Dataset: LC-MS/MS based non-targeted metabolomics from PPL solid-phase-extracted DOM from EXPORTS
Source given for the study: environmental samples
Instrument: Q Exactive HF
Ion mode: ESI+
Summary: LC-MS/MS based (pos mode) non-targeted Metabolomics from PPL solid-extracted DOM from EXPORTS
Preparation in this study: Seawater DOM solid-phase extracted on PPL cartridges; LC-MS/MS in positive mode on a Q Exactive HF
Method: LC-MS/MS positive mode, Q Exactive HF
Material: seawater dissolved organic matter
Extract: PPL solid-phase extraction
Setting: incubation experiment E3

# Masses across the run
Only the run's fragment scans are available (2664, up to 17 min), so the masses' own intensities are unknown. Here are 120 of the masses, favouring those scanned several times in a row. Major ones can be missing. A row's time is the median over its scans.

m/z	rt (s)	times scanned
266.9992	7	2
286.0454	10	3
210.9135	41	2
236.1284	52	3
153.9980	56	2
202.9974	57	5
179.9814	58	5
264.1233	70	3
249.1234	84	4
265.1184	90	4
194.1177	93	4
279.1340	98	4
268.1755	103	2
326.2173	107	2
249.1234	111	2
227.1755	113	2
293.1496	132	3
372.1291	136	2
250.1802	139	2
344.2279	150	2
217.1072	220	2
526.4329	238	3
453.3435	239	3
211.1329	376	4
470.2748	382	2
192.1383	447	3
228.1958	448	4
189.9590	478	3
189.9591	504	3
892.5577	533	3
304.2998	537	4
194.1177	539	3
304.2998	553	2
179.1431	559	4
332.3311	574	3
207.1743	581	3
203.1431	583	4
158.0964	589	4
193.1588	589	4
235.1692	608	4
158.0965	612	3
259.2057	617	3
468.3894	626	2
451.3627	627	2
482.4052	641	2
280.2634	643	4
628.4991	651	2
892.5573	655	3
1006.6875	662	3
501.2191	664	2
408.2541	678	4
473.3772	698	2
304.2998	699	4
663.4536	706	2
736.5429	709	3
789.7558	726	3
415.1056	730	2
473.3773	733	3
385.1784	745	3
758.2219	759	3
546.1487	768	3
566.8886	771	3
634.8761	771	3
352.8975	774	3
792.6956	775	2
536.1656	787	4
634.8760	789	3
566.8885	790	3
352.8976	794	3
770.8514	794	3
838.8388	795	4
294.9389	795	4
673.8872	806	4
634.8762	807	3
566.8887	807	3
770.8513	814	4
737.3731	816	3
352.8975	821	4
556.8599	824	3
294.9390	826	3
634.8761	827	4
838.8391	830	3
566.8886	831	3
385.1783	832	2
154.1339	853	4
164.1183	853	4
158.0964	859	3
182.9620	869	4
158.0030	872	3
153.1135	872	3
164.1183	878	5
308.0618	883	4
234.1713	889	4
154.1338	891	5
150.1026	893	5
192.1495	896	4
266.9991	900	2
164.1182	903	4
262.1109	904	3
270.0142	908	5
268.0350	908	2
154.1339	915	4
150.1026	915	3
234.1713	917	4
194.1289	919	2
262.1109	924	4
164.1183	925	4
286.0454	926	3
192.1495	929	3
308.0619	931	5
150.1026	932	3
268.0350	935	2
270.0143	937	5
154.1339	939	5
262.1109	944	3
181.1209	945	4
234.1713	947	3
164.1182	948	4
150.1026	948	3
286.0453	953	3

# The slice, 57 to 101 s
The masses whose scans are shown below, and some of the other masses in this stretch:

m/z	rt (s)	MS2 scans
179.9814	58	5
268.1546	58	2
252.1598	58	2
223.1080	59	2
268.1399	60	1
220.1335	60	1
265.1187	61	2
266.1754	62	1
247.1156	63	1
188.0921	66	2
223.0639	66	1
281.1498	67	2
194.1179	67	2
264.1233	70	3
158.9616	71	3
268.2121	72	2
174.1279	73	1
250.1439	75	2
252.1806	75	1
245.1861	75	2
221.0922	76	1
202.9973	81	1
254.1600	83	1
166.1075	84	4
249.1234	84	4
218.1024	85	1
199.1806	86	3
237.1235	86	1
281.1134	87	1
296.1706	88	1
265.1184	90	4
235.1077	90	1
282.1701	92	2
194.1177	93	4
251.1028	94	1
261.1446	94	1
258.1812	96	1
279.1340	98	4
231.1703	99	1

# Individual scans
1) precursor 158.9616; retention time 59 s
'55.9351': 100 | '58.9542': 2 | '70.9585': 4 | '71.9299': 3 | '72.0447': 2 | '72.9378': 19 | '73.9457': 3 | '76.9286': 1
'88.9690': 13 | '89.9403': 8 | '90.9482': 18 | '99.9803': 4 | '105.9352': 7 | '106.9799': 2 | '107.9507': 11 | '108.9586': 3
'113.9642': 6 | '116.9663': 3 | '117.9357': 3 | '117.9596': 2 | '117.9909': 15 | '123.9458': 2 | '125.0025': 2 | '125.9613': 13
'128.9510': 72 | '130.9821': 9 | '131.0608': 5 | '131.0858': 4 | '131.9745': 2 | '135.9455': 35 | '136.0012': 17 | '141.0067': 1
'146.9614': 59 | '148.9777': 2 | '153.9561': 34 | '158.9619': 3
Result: Reads as salt cluster ion.

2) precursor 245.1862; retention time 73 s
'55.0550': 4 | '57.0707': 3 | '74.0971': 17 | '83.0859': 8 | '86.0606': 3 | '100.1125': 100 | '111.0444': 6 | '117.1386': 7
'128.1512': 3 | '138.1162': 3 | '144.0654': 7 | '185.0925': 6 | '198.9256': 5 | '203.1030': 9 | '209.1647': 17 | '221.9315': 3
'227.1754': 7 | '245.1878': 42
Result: Likely formula C12H24N2O3 ([M+H]+, ion C12H25N2O3+).
Peak assignments:
  245.1878 C12H25N2O3+ precursor
  227.1754 C12H23N2O2+ (loss of H2O)
  209.1647 C12H21N2O+ (loss of 2 H2O)
  144.0654 C6H10NO3+
  117.1386 C6H17N2+
  111.0444 C6H7O2+
  100.1125 C6H14N+
  83.0859 C6H11+
  74.0971 C4H12N+
  55.0550 C4H7+
Candidates for C12H24N2O3 [M+H]+, with the chance of each:
  6-(6-aminohexylamino)-6-oxohexanoic acid, NCCCCCCNC(=O)CCCCC(=O)O (in silico), p=22%
  other, p=78%

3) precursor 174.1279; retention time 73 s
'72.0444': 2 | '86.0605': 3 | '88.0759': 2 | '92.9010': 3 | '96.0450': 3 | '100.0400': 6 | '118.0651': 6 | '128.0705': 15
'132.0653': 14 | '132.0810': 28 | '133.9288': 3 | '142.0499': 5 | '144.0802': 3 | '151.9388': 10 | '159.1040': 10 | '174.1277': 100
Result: Likely formula C12H15N ([M+H]+, ion C12H16N+).

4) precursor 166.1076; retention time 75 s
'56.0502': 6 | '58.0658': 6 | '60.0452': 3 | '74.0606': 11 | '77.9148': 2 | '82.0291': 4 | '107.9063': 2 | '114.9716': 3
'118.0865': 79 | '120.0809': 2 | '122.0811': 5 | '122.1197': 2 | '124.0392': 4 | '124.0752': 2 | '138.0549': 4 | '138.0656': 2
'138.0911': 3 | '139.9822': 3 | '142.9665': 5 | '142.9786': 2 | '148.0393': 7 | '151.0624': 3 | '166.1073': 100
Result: Composition C6H16NO4+; not identified further.
Peak assignments:
  166.1073 C6H16NO4+ precursor
  122.0811 C4H12NO3+ (loss of C2H4O)
  118.0865 C5H12NO2+ (loss of CH4O2)
  82.0291 C4H4NO+
  74.0606 C3H8NO+ (loss of C3H8O3)
  58.0658 C3H8N+
  56.0502 C3H6N+
Candidates for C6H15NO4 [M+H]+, with the chance of each:
  2-hydroxy-N,N-bis(2-hydroxyethyl)ethanamine oxide, [O-][N+](CCO)(CCO)CCO, p=45%
  other, p=55%

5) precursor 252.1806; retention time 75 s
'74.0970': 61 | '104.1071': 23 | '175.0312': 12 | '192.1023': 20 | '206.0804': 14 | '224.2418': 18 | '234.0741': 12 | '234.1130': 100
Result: Small ions: 104.1071 C5H14NO+, 74.0970 C4H12N+. No formula scored well. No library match.

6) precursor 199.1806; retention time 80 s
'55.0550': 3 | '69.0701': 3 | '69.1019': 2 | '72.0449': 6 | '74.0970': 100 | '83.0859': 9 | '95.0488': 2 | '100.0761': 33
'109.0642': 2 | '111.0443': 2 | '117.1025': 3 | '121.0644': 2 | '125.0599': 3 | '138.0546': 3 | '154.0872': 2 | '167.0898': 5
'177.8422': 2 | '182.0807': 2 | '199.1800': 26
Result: Likely formula C11H22N2O ([M+H]+, ion C11H23N2O+). Likely class: Organic carbonic acids and derivatives.
Peak assignments:
  199.1800 C11H23N2O+ precursor
  100.0761 C5H10NO+ (loss of C6H13N)
  83.0859 C6H11+
  74.0970 C4H12N+
  72.0449 C3H6NO+
Candidates for C11H22N2O [M+H]+, with the chance of each:
  3-cyclohexyl-1,1-diethylurea, CCN(CC)C(=O)NC1CCCCC1, p=20%
  other, p=80%

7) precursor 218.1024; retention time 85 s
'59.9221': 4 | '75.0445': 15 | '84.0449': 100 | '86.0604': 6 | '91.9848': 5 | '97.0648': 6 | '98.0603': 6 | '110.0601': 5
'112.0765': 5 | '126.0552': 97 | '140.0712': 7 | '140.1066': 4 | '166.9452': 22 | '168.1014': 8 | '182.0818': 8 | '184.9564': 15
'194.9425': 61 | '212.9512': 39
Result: Composition C9H16NO5+; not identified further.
Peak assignments:
  182.0818 C9H12NO3+ (loss of 2 H2O)
  140.1066 C8H14NO+ (loss of CH2O4)
  140.0712 C7H10NO2+ (loss of C2H6O3)
  126.0552 C6H8NO2+ (loss of C3H8O3)
  112.0765 C6H10NO+
  110.0601 C6H8NO+
  98.0603 C5H8NO+
  97.0648 C6H9O+
  86.0604 C4H8NO+
  84.0449 C4H6NO+
  75.0445 C3H7O2+
Candidates for C9H17NO6 [M+H-H2O]+, with the chance of each:
  COCC1OC(O)C(NC(C)=O)C(O)C1O, p=16%
  COC1C(CO)OC(O)C(NC(C)=O)C1O, p=5%
  COC1C(O)C(CO)OC(O)C1NC(C)=O, p=3%
  other, p=76%

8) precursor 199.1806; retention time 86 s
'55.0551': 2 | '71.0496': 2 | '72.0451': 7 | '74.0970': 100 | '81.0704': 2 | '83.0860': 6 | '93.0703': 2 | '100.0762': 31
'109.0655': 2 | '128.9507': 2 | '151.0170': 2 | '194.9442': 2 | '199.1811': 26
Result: Likely formula C11H22N2O ([M+H]+, ion C11H23N2O+). Likely class: Organic carbonic acids and derivatives.
Peak assignments:
  199.1811 C11H23N2O+ precursor
  100.0762 C5H10NO+ (loss of C6H13N)
  83.0860 C6H11+
  74.0970 C4H12N+
  72.0451 C3H6NO+
Candidates for C11H22N2O [M+H]+, with the chance of each:
  3-cyclohexyl-1,1-diethylurea, CCN(CC)C(=O)NC1CCCCC1, p=20%
  other, p=80%

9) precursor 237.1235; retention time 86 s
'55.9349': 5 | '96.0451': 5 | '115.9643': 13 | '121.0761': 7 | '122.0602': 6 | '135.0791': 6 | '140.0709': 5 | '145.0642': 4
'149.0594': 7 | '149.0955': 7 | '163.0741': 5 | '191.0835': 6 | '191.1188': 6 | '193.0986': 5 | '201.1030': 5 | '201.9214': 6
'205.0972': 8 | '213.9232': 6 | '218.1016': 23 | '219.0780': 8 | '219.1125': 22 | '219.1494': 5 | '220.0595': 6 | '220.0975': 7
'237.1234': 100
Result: Tentative composition C12H17N2O3+.

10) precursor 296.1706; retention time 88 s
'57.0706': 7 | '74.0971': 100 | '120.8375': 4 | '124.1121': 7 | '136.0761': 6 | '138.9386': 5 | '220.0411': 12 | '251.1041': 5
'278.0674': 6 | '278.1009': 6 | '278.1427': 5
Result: Small ions: 74.0971 C4H12N+. Candidate ion formulas, none certain: C12H26NO7+, score 0.46. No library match.

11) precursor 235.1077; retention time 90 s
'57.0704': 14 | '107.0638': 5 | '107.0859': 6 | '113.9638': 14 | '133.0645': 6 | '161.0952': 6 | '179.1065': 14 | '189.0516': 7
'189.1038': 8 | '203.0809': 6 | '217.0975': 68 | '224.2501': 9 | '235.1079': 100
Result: Composition C12H15N2O3+; not identified further.
Peak assignments:
  235.1079 C12H15N2O3+ precursor
  217.0975 C12H13N2O2+ (loss of H2O)
  179.1065 C11H15O2+ (loss of CN2O)
  133.0645 C9H9O+
  107.0859 C8H11+
  57.0704 C4H9+

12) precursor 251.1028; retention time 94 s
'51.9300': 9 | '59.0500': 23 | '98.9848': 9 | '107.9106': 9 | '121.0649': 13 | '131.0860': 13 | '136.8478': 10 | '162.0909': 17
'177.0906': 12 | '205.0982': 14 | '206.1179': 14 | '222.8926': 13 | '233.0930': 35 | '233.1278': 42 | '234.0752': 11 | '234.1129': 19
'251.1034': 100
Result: Composition C12H15N2O4+; not identified further. This scan alone may not settle the call.

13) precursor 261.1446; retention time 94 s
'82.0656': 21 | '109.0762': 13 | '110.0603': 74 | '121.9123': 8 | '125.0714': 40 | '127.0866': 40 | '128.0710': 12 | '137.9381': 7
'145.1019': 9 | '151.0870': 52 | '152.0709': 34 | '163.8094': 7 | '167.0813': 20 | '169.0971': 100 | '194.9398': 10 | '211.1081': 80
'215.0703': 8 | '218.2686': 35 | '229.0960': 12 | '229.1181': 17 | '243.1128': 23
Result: Likely formula C11H20N2O5 ([M+H]+, ion C11H21N2O5+). Likely class: Organooxygen compounds.
Peak assignments:
  229.1181 C10H17N2O4+ (loss of CH4O)
  229.0960 C10H15NO5+•
  211.1081 C10H15N2O3+
  169.0971 C8H13N2O2+ (loss of C3H8O3)
  167.0813 C8H11N2O2+
  152.0709 C8H10NO2+
  151.0870 C8H11N2O+
  128.0710 C6H10NO2+
  127.0866 C6H11N2O+
  125.0714 C6H9N2O+
  110.0603 C6H8NO+
  109.0762 C6H9N2+
  82.0656 C5H8N+

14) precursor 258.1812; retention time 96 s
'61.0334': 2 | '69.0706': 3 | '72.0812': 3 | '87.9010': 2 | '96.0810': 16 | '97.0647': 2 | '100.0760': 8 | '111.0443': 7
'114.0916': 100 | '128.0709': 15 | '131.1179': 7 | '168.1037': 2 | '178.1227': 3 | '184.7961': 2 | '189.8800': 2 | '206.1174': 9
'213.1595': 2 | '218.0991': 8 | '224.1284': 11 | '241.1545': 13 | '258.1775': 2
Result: Likely formula C12H23N3O3 ([M+H]+, ion C12H24N3O3+). Likely class: Fatty Acyls.
Peak assignments:
  241.1545 C12H21N2O3+ (loss of NH3)
  131.1179 C6H15N2O+
  128.0709 C6H10NO2+
  114.0916 C6H12NO+
  111.0443 C6H7O2+
  100.0760 C5H10NO+
  96.0810 C6H10N+
Candidates for C12H23N3O3 [M+H]+, with the chance of each:
  NC(=O)CCCCCNC(=O)CCCCC(N)=O (in silico), p=18%
  other, p=82%

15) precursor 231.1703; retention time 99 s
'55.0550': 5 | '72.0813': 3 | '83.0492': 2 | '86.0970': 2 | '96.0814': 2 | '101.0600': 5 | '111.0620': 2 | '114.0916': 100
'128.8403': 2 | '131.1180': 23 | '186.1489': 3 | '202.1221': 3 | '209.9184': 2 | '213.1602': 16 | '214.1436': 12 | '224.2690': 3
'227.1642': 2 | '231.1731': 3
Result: Composition C11H23N2O3+; not identified further.
Peak assignments:
  231.1731 C11H23N2O3+ precursor
  214.1436 C11H20NO3+ (loss of NH3)
  213.1602 C11H21N2O2+ (loss of H2O)
  131.1180 C6H15N2O+
  114.0916 C6H12NO+
  101.0600 C5H9O2+
  55.0550 C4H7+
Candidates for C11H22N2O3 [M+H]+, with the chance of each:
  6-(5-hydroxypentanoylamino)hexanamide, NC(=O)CCCCCNC(=O)CCCCO, p=25%
  other, p=75%

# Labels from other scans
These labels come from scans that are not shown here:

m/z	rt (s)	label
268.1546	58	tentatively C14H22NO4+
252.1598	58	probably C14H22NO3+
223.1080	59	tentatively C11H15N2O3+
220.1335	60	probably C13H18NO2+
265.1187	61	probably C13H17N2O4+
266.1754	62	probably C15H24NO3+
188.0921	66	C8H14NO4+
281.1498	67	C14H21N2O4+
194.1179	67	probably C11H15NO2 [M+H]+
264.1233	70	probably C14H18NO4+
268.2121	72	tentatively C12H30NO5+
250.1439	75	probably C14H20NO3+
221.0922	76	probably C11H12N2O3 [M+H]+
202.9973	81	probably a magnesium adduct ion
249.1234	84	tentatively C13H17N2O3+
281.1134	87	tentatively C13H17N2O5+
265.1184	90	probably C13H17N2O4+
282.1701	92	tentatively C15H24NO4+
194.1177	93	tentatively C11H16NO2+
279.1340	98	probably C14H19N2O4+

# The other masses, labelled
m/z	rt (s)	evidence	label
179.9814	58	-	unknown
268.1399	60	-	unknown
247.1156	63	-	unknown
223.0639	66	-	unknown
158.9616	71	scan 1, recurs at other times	probably a salt cluster ion (perhaps background, or a peak's tail)
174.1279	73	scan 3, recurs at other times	probably C12H15N [M+H]+ (perhaps background, or a peak's tail)
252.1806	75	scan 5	unknown
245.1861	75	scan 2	probably C12H24N2O3 [M+H]+
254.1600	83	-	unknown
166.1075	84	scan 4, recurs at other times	C6H16NO4+ (perhaps background, or a peak's tail)
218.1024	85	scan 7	C9H16NO5+
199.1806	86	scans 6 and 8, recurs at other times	probably C11H22N2O [M+H]+ (perhaps background, or a peak's tail)
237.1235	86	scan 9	tentatively C12H17N2O3+
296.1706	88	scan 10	unknown
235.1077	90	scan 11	C12H15N2O3+
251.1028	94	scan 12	probably C12H15N2O4+
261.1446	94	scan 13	probably C11H20N2O5 [M+H]+
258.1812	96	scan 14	probably C12H23N3O3 [M+H]+
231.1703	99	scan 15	C11H23N2O3+